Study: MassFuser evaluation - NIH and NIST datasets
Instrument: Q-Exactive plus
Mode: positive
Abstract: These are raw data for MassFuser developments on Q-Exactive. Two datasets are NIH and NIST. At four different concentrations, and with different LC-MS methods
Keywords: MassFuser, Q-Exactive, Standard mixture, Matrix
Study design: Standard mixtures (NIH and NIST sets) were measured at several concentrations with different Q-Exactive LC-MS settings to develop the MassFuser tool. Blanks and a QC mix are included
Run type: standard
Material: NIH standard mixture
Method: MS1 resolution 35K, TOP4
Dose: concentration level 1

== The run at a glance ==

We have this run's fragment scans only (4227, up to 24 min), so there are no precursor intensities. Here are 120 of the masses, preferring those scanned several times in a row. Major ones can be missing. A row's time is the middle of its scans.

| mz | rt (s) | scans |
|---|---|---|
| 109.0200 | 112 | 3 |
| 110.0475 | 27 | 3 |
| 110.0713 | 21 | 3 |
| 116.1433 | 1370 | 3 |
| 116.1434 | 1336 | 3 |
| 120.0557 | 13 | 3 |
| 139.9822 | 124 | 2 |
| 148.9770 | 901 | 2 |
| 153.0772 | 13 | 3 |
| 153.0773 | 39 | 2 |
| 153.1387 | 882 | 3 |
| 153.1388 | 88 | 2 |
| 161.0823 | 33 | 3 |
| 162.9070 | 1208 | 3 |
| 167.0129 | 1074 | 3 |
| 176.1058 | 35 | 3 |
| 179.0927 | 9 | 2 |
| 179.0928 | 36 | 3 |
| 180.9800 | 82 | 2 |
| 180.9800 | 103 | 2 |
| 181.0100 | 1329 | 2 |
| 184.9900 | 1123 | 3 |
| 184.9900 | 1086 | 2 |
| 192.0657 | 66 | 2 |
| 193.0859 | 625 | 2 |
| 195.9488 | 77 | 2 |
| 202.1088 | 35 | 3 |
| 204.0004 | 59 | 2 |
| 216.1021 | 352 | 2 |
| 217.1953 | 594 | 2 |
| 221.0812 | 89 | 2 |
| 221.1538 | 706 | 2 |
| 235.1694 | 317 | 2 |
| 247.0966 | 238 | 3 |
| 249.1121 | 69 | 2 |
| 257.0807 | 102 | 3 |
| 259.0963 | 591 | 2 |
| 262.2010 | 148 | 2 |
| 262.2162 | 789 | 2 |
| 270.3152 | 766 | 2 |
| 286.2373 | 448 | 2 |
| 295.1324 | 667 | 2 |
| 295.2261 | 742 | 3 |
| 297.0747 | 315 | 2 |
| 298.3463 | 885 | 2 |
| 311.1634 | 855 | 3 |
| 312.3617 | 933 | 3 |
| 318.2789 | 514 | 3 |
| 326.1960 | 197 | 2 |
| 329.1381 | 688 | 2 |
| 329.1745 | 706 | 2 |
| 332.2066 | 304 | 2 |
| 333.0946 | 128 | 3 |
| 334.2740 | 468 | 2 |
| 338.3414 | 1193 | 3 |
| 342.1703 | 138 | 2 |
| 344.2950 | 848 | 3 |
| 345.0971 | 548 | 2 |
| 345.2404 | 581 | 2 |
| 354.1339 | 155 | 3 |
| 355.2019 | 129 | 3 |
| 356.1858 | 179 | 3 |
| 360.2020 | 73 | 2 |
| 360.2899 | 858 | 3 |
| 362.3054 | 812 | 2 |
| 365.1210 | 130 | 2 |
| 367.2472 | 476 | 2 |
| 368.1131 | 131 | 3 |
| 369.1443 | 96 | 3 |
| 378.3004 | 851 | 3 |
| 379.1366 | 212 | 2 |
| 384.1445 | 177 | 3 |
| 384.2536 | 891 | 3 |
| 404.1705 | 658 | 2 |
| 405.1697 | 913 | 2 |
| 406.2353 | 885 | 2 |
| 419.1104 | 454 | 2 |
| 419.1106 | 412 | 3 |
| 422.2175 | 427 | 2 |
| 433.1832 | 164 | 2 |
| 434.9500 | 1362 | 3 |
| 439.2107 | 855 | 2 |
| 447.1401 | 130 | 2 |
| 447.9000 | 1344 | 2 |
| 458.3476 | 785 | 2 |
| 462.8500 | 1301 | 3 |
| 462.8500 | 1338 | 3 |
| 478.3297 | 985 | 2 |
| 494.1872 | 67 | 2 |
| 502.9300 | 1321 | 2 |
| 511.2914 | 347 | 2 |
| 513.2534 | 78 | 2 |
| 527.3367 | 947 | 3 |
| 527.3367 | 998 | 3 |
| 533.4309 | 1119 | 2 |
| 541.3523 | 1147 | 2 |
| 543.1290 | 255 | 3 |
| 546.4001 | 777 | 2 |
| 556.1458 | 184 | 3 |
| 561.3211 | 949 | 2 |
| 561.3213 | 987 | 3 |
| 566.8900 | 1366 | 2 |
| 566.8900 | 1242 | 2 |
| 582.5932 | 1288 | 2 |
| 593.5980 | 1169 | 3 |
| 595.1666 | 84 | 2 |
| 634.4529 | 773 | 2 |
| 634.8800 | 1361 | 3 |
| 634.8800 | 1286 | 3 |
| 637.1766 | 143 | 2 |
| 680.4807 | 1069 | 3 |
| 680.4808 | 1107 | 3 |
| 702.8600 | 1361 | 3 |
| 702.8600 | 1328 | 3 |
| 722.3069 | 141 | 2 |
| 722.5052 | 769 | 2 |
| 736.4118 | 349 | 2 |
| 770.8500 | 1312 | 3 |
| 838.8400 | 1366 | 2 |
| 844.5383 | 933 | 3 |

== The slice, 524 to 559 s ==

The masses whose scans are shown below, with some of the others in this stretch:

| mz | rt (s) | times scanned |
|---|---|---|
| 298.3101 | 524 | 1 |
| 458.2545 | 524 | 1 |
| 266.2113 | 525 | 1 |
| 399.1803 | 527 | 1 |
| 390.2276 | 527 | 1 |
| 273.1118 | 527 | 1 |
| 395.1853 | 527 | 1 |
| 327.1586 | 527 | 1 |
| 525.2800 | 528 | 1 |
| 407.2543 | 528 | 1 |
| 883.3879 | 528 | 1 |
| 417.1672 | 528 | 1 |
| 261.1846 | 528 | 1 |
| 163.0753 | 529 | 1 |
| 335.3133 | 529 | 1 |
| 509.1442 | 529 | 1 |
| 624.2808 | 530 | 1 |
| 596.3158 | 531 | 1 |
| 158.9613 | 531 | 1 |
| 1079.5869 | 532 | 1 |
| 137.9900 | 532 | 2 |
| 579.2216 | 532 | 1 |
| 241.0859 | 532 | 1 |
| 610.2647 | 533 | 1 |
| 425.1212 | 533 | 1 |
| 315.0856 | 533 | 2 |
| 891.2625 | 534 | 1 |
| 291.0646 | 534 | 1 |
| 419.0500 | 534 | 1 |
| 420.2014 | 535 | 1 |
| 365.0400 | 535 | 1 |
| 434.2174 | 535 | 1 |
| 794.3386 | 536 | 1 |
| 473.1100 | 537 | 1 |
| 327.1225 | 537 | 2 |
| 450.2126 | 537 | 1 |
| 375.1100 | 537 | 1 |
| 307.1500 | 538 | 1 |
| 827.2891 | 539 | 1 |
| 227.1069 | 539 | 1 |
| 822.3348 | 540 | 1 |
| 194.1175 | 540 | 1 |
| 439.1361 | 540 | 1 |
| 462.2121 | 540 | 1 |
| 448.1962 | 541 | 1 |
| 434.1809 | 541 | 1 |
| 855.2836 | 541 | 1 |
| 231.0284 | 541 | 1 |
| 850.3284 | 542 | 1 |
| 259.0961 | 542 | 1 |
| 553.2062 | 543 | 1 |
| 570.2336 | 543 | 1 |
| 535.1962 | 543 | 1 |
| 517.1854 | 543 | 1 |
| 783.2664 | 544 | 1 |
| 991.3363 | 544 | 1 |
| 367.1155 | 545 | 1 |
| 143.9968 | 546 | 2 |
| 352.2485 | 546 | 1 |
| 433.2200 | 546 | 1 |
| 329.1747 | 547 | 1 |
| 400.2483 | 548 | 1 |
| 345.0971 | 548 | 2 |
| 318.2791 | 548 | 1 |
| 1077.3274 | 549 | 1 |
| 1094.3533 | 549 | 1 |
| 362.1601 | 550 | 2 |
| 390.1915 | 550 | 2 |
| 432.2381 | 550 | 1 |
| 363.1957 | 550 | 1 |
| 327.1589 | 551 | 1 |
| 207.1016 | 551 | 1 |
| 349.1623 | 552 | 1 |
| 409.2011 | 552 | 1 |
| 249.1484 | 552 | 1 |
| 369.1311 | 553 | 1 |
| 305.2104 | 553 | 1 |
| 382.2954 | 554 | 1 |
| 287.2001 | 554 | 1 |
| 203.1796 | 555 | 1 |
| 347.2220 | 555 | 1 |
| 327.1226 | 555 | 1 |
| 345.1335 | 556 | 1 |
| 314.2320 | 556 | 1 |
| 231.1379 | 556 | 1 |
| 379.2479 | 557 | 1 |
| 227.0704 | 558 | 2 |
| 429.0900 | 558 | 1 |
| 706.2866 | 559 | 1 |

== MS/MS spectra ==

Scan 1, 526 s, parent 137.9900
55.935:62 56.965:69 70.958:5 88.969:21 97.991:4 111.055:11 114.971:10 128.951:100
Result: Likely inorganic or metal-containing ion.

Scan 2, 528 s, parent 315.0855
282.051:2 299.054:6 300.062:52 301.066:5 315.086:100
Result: Likely Jaranol, COc1cc(O)c2c(=O)c(OC)c(-c3ccc(O)cc3)oc2c1 or a close isomer (C17H14O6, [M+H]+). Likely class: Flavonoids.
Ranked candidates for C17H14O6 [M+H]+:
  0.18 Jaranol, COc1cc(O)c2c(=O)c(OC)c(-c3ccc(O)cc3)oc2c1
  0.04 7,4'-Dihydroxy-3,6-dimethoxyflavone, COc1cc2c(=O)c(OC)c(-c3ccc(O)cc3)oc2cc1O
  0.04 Ermanin, COc1ccc(-c2oc3cc(O)cc(O)c3c(=O)c2OC)cc1
  0.04 COc1cc2oc(-c3ccc(O)cc3)c(OC)c(=O)c2cc1O (in silico)
  0.70 not listed

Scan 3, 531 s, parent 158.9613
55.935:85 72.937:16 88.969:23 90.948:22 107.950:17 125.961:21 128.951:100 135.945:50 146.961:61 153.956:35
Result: Likely salt cluster ion.

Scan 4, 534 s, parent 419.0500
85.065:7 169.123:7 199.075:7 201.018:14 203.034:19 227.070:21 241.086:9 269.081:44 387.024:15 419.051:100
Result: Ion formula probably C18H17ClNaO8+. Another ion of the same compound would help confirm this.

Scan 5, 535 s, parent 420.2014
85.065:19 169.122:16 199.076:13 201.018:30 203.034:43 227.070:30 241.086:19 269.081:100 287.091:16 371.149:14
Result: Small ions: 169.122 C10H17O2+, 85.065 C5H9O+.

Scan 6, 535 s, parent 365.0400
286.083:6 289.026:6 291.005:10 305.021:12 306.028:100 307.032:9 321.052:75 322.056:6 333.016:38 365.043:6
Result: Assigned ions: 333.016 C16H10ClO6+, 321.052 C16H14ClO5+. C17H14ClO7+; most likely C17H13ClO7 as [M+H]+. No structure assigned.
Ranked candidates for C17H13ClO7 [M+H]+:
  0.09 COC(=O)C1=CC(=O)C=C(OC)C12Oc1c(Cl)c(C)cc(O)c1C2=O
  0.04 COC(=O)C1=CC(=O)C=C(OC)C12Oc1cc(C)c(Cl)c(O)c1C2=O
  0.87 not listed

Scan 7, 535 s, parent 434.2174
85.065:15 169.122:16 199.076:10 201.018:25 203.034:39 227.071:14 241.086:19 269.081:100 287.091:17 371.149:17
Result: C23H32NO7+; most likely C23H28O7 as [M+NH4]+. No structure assigned. Likely class: Coumarins and derivatives.
Ranked candidates for C23H28O7 [M+NH4]+:
  0.16 CCOC(C)(C)C(COc1c2occc2cc2ccc(=O)oc12)OC(=O)CC(C)C (in silico)
  0.84 not listed

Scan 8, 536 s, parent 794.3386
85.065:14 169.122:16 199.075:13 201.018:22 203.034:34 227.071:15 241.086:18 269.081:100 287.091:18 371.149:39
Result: Ion formula probably C42H52NO14+. Another ion of the same compound would help confirm this.

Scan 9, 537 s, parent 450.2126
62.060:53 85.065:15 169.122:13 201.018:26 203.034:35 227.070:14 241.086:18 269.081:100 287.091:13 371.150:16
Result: Small ions: 169.122 C10H17O2+, 85.065 C5H9O+, 62.060 C2H8NO+.

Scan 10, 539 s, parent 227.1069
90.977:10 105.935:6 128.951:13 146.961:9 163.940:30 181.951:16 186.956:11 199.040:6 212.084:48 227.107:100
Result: Ion formula probably C15H15O2+.

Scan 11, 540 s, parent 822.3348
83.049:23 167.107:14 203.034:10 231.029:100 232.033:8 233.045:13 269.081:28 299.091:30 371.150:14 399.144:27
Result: Small ions: 83.049 C5H7O+.

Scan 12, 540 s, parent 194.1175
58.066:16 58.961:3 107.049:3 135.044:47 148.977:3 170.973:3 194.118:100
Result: [M]+ of C11H16NO2; best candidate, uncertain: (4-carboxyphenyl)methyl-trimethylazanium, C[N+](C)(C)Cc1ccc(C(=O)O)cc1.
Ranked candidates for C11H16NO2 [M]+:
  0.55 (4-carboxyphenyl)methyl-trimethylazanium, C[N+](C)(C)Cc1ccc(C(=O)O)cc1
  0.06 (3-carboxyphenyl)methyl-trimethylazanium, C[N+](C)(C)Cc1cccc(C(=O)O)c1
  0.39 not listed

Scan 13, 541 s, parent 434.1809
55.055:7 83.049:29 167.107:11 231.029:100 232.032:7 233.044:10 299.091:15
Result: Level 2: [3-hydroxy-1-(4-methoxy-7-oxofuro[3,2-g]chromen-9-yl)oxy-3-methylbutan-2-yl] (E)-2-methylbut-2-enoate | C22H24O8 | [M+NH4]+ | CC=C(C)C(=O)OC(COc1c2occc2c(OC)c2ccc(=O)oc12)C(C)(C)O. Compound class: Coumarins and derivatives.

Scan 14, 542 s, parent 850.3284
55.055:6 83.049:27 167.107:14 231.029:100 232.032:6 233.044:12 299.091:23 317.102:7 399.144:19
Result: Elutes with scan 13, and the two masses fit one molecule, C22H24O8, as [M+NH4]+ there and [2M+NH4]+ here. The ion is then C44H52NO16+.

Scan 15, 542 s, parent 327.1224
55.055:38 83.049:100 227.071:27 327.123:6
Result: Peaks explained: 227.071 C14H11O3+, 83.049 C5H7O+, 55.055 C4H7+. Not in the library, but it fragments like (8,8-dimethyl-2,10-dioxo-9H-pyrano[2,3-f]chromen-9-yl) (Z)-2-methylbut-2-enoate (CC=C(C)C(=O)OC1C(=O)c2c(ccc3ccc(=O)oc23)OC1(C)C) offset by -15.9949 = -O. So [M+H]+ of C19H18O5. Likely change: one oxygen fewer (a deoxy form).

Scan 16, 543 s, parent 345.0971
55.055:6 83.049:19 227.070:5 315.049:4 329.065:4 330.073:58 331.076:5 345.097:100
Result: Likely Pachypodol, COc1cc(O)c2c(=O)c(OC)c(-c3ccc(O)c(OC)c3)oc2c1 or a close isomer (C18H16O7, [M+H]+). Likely class: Flavonoids.
Ranked candidates for C18H16O7 [M+H]+:
  0.39 Pachypodol, COc1cc(O)c2c(=O)c(OC)c(-c3ccc(O)c(OC)c3)oc2c1
  0.14 Ayanin, COc1cc(O)c2c(=O)c(OC)c(-c3ccc(OC)c(O)c3)oc2c1
  0.03 COc1ccc(-c2oc3cc(O)c(OC)cc3c(=O)c2OC)cc1O
  0.44 not listed

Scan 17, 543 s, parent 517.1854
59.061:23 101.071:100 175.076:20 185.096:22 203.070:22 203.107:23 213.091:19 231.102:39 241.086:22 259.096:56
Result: The ion is C30H29O8+. Another ion of the same compound would help confirm this.

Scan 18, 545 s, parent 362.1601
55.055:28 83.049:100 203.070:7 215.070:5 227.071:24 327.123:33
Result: The ion is C19H24NO6+. Likely class: Coumarins and derivatives.

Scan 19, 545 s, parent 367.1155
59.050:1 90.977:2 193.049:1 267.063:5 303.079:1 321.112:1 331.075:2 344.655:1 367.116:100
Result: Ion formula probably C19H20NaO6+.
Ranked candidates for C19H20O6 [M+Na]+:
  0.09 Daucoidin A, CC=C(C)C(=O)OC(C)(C)C1Oc2ccc3ccc(=O)oc3c2C1O
  0.04 CC=C(C)C(=O)OC(C)(C)C1Oc2cc3oc(=O)ccc3cc2C1O
  0.87 not listed

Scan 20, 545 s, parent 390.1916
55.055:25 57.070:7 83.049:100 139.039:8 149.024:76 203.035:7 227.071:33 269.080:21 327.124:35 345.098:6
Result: C21H28NO6+; most likely C21H24O6 as [M+NH4]+. No structure assigned.

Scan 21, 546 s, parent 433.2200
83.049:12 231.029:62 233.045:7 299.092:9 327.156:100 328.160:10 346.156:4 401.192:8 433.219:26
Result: Ion formula probably C22H34NaO7+.

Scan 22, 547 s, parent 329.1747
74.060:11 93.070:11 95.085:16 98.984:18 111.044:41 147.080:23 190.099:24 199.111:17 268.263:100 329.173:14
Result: Ion formula probably C20H25O4+.
Ranked candidates for C20H24O4 [M+H]+:
  0.48 Crocetin, CC(C=CC=C(C)C(=O)O)=CC=CC=C(C)C=CC=C(C)C(=O)O
  0.52 not listed

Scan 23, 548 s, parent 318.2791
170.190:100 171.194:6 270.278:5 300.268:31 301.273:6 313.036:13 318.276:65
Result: Candidate ion formulas, none certain: C21H36NO+, score 0.96. If right, neutral C21H35NO, [M+H]+. Losses from the precursor: H2O to 300.268. Small ions: 170.190 C11H24N+.

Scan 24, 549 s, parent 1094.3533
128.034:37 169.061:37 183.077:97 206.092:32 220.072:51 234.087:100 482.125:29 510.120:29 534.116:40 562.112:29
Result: Assigned ions: 169.061 C7H9N2O3+, 128.034 C5H6NO3+. Likely Berninamycin C, C=C(NC(=O)c1ccc2c(n1)-c1coc(n1)C(=C)NC(=O)C(=C)NC(=O)c1nc(oc1C)C(=C)NC(=O)C(C(C)(C)O)NC(=O)C(=C)NC(=O)c1nc(oc1C)C(=CC)NC(=O)C(C(C)O)NC(=O)c1csc-2n1)C(N)=O or a close isomer (C48H48N14O14S, [M+NH4]+). Likely class: Carboxylic acids and derivatives.
Ranked candidates for C48H48N14O14S [M+NH4]+:
  0.27 Berninamycin C, C=C(NC(=O)c1ccc2c(n1)-c1coc(n1)C(=C)NC(=O)C(=C)NC(=O)c1nc(oc1C)C(=C)NC(=O)C(C(C)(C)O)NC(=O)C(=C)NC(=O)c1nc(oc1C)C(=CC)NC(=O)C(C(C)O)NC(=O)c1csc-2n1)C(N)=O
  0.73 not listed

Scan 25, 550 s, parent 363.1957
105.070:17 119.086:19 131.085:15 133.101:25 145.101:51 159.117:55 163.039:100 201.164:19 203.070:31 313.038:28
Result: Ion formula probably C24H27O3+.

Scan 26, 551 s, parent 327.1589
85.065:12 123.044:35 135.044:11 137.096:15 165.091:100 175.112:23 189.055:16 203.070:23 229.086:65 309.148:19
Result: Fragments: 229.086 C14H13O3+, 165.091 C10H13O2+. The ion is C20H23O4+.

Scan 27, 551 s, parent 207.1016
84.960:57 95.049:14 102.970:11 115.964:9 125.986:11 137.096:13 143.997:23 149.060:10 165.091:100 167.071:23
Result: The ion is C12H15O3+.

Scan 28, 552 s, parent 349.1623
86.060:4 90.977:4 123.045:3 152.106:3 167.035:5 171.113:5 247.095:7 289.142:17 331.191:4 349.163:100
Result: Ion formula probably C17H26NaO6+. A better scan would help confirm this.

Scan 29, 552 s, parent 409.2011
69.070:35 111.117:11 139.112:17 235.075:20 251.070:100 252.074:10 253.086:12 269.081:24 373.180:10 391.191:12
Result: Assigned product ions: 269.081 C16H13O4+, 253.086 C16H13O3+, 251.070 C16H11O3+, 235.075 C16H11O2+, 139.112 C9H15O+, 69.070 C5H9+. The ion is C25H29O5+. Likely class: Stilbenes.

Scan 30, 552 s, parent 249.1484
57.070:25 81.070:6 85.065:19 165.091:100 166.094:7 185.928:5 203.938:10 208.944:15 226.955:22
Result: C15H21O3+; most likely C15H20O3 as [M+H]+. No structure assigned.
Ranked candidates for C15H20O3 [M+H]+:
  0.40 Eugenyl isovalerate, C=CCc1ccc(OC(=O)CC(C)C)c(OC)c1
  0.04 (2-methoxy-4-prop-1-enylphenyl) pentanoate, CC=Cc1ccc(OC(=O)CCCC)c(OC)c1
  0.03 [4-methoxy-2-[(E)-prop-1-enyl]phenyl] 2-methylbutanoate, CC=Cc1cc(OC)ccc1OC(=O)C(C)CC
  0.53 not listed

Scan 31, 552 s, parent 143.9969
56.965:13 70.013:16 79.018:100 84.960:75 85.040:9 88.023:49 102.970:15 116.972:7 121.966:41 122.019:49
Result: Small ions: 79.018 C5H3O+.

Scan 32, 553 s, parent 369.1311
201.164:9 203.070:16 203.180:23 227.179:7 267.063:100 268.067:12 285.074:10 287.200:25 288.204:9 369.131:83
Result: C19H22NaO6+; most likely C19H22O6 as [M+Na]+. No structure assigned. Likely class: Coumarins and derivatives.

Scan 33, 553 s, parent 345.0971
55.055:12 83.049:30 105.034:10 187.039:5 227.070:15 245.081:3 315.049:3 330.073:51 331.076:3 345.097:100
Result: The ion is C18H17O7+. Likely class: Flavonoids.

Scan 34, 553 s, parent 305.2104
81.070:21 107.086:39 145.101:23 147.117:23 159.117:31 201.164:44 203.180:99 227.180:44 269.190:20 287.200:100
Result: Assigned ions: 287.200 C19H27O2+, 227.180 C17H23+, 201.164 C15H21+, 107.086 C8H11+. Level 3: related to the [M+H]+ ion of 4-hydroxy-6-[2-(2-methyl-1,2,4a,5,6,7,8,8a-octahydronaphthalen-1-yl)ethyl]oxan-2-one, CC1C=CC2CCCCC2C1CCC1CC(O)CC(=O)O1, with +C (+12.0000 Da). Likely C19H28O3, observed as [M+H]+. The link is tentative.

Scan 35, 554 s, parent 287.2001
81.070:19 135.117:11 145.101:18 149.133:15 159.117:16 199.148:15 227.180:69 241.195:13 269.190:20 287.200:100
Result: Comes out with scan 34, and together they fit one molecule, C19H28O3, as [M+H]+ there and [M+H-H2O]+ here. That would make the ion C19H27O2+.

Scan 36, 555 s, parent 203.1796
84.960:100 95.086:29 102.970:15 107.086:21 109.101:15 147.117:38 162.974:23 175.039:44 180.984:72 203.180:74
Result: Assigned ions: 147.117 C11H15+, 109.101 C8H13+, 107.086 C8H11+, 95.086 C7H11+. The ion is C15H23+.

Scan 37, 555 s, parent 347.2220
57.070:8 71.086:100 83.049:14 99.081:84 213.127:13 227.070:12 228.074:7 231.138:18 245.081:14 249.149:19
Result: Assigned product ions: 249.149 C15H21O3+, 99.081 C6H11O+, 71.086 C5H11+. The ion is C21H31O4+.

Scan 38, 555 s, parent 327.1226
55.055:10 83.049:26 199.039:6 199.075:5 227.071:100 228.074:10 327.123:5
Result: The ion is C19H19O5+. Likely class: Coumarins and derivatives.

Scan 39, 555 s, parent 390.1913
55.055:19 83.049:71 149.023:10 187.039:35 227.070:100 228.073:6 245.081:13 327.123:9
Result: C21H28NO6+; most likely C21H24O6 as [M+NH4]+. No structure assigned. Likely class: Coumarins and derivatives.
Ranked candidates for C21H24O6 [M+NH4]+:
  0.36 CC=C(C)C(=O)OC1C(OCC)c2c(ccc3ccc(=O)oc23)OC1(C)C
  0.03 CCOC1c2c(ccc3ccc(=O)oc23)OC(C)(C)C1OC(=O)C=C(C)C (in silico)
  0.61 not listed

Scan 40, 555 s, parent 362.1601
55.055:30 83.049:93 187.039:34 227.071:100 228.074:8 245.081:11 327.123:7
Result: The ion is C19H24NO6+. Likely class: Coumarins and derivatives.

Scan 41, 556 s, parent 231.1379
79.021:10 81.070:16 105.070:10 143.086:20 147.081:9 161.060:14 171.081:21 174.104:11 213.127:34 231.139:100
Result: The ion is C15H19O2+.

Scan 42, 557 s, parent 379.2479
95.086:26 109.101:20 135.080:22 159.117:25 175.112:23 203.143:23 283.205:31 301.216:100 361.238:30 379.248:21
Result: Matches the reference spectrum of 5-[5-(acetyloxymethyl)-1,2,4a-trimethyl-7-oxo-3,4,8,8a-tetrahydro-2H-naphthalen-1-yl]-3-methylpentanoic acid. Formula C22H34O5, ion [M+H]+, structure CC(=O)OCC1=CC(=O)CC2C1(C)CCC(C)C2(C)CCC(C)CC(=O)O. No standard was run, so an isomer is possible. (Prenol lipids)

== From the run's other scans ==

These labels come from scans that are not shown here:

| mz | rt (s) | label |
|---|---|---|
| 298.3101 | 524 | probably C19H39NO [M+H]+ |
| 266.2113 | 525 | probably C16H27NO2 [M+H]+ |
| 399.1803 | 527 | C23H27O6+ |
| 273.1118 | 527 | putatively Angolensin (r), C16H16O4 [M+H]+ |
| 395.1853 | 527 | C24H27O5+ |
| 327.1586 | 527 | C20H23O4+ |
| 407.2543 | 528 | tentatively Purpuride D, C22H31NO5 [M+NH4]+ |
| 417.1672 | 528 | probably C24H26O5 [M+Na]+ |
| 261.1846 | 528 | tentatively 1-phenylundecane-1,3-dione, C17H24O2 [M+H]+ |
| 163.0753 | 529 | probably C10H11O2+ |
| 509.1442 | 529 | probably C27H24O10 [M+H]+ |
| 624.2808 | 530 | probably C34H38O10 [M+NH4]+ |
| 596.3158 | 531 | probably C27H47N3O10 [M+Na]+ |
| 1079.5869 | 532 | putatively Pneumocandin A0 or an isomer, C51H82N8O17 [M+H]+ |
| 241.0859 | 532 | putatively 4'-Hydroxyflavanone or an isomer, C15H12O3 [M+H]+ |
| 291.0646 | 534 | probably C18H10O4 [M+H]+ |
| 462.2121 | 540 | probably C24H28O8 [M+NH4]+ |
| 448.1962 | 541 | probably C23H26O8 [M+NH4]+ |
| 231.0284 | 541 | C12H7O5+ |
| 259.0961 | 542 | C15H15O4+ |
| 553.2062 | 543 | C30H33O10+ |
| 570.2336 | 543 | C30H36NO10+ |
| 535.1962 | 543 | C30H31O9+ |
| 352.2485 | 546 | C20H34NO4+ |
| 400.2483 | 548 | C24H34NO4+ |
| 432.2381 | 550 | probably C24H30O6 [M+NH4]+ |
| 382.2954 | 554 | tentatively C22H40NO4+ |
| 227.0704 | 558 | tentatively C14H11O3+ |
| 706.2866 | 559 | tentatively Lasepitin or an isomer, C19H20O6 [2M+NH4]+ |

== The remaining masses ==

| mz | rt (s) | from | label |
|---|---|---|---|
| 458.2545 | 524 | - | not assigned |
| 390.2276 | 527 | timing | probably [M+H]+ of the molecule that gives 407.2543 (tentatively Purpuride D) |
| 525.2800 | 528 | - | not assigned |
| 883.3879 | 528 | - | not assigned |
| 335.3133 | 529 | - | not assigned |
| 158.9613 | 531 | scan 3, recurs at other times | probably a salt cluster ion (perhaps background, or a peak's tail) |
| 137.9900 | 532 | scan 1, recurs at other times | probably an inorganic or metal-containing ion (perhaps background, or a peak's tail) |
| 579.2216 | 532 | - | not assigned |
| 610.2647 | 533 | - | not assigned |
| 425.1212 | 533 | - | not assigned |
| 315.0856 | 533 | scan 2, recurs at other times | likely Jaranol or an isomer, C17H14O6 [M+H]+ (perhaps background, or a peak's tail) |
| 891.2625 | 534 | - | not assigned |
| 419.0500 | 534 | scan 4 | tentatively C18H17ClNaO8+ |
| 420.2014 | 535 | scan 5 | not assigned |
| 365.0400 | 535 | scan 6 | probably C17H13ClO7 [M+H]+ |
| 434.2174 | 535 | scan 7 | probably C23H28O7 [M+NH4]+ |
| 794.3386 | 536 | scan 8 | tentatively C42H52NO14+ |
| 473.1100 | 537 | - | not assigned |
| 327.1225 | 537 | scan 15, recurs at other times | probably C19H18O5 [M+H]+ (perhaps background, or a peak's tail) |
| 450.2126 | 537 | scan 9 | not assigned |
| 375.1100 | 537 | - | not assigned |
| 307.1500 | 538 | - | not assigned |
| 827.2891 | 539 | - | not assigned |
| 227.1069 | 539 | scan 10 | tentatively C15H15O2+ |
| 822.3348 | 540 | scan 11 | not assigned |
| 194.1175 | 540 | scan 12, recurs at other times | tentatively (4-carboxyphenyl)methyl-trimethylazanium, C11H16NO2 [M]+, usually a lab contaminant (perhaps background, or a peak's tail) |
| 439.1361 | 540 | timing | probably [M+Na]+ of the molecule that gives 434.1809 (C22H24O8) |
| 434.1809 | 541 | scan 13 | putatively [3-hydroxy-1-(4-methoxy-7-oxofuro[3,2-g]chromen-9-yl)oxy-3-methylbutan-2-yl] (E)-2-methylbut-2-enoate, C22H24O8 [M+NH4]+ |
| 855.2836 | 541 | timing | probably [2M+Na]+ of the molecule that gives 434.1809 (C22H24O8) |
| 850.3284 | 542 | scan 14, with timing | probably [2M+NH4]+ of the molecule that gives 434.1809 (C22H24O8) |
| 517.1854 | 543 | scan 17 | probably C30H29O8+ |
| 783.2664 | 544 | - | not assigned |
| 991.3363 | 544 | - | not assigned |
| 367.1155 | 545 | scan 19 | tentatively C19H20NaO6+ |
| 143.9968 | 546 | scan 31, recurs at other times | not assigned (perhaps background, or a peak's tail) |
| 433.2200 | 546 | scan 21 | tentatively C22H34NaO7+ |
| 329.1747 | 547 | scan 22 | tentatively C20H25O4+ |
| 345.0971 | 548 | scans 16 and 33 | likely Pachypodol or an isomer, C18H16O7 [M+H]+ |
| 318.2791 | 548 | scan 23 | not assigned |
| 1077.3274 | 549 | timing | probably [M+H]+ of the molecule that gives 1094.3533 (likely Berninamycin C or an isomer) |
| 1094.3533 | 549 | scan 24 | likely Berninamycin C or an isomer, C48H48N14O14S [M+NH4]+ |
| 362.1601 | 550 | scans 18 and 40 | C19H24NO6+ |
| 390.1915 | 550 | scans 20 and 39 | probably C21H24O6 [M+NH4]+ |
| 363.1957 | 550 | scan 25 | tentatively C24H27O3+ |
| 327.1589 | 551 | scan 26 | C20H23O4+ |
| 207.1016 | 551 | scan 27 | C12H15O3+ |
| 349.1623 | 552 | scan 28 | tentatively C17H26NaO6+ |
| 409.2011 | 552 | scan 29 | C25H29O5+ |
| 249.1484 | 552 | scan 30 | probably C15H20O3 [M+H]+ |
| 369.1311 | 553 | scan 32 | probably C19H22O6 [M+Na]+ |
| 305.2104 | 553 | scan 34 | probably C19H28O3 [M+H]+ |
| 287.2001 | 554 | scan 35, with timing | probably [M+H-H2O]+ of the molecule that gives 305.2104 (C19H28O3) |
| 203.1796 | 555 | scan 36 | probably C15H23+ |
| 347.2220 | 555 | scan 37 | C21H31O4+ |
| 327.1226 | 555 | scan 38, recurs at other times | C19H19O5+ (perhaps background, or a peak's tail) |
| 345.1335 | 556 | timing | probably [M+H]+ of the molecule that gives 706.2866 (tentatively Lasepitin or an isomer) |
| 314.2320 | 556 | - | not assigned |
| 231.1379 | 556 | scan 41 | C15H19O2+ |
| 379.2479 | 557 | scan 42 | putatively 5-[5-(acetyloxymethyl)-1,2,4a-trimethyl-7-oxo-3,4,8,8a-tetrahydro-2H-naphthalen-1-yl]-3-methylpentanoic acid, C22H34O5 [M+H]+ |
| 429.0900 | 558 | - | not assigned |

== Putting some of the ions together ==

- At 528 s, 2 masses probably come from one molecule, tentatively Purpuride D (C22H31NO5): 407.2543 [M+NH4]+ and 390.2276 [M+H]+.
- At 541 s, 4 masses probably come from one molecule, putatively [3-hydroxy-1-(4-methoxy-7-oxofuro[3,2-g]chromen-9-yl)oxy-3-methylbutan-2-yl] (E)-2-methylbut-2-enoate (C22H24O8): 434.1809 [M+NH4]+, 439.1361 [M+Na]+, 855.2836 [2M+Na]+ and 850.3284 [2M+NH4]+.
- At 549 s, 2 masses probably come from one molecule, likely Berninamycin C or an isomer (C48H48N14O14S): 1094.3533 [M+NH4]+ and 1077.3274 [M+H]+.
- At 553 s, 2 masses probably come from one molecule, C19H28O3: 305.2104 [M+H]+ and 287.2001 [M+H-H2O]+.
- At 559 s, 2 masses probably come from one molecule, tentatively Lasepitin or an isomer (C19H20O6): 706.2866 [2M+NH4]+ and 345.1335 [M+H]+.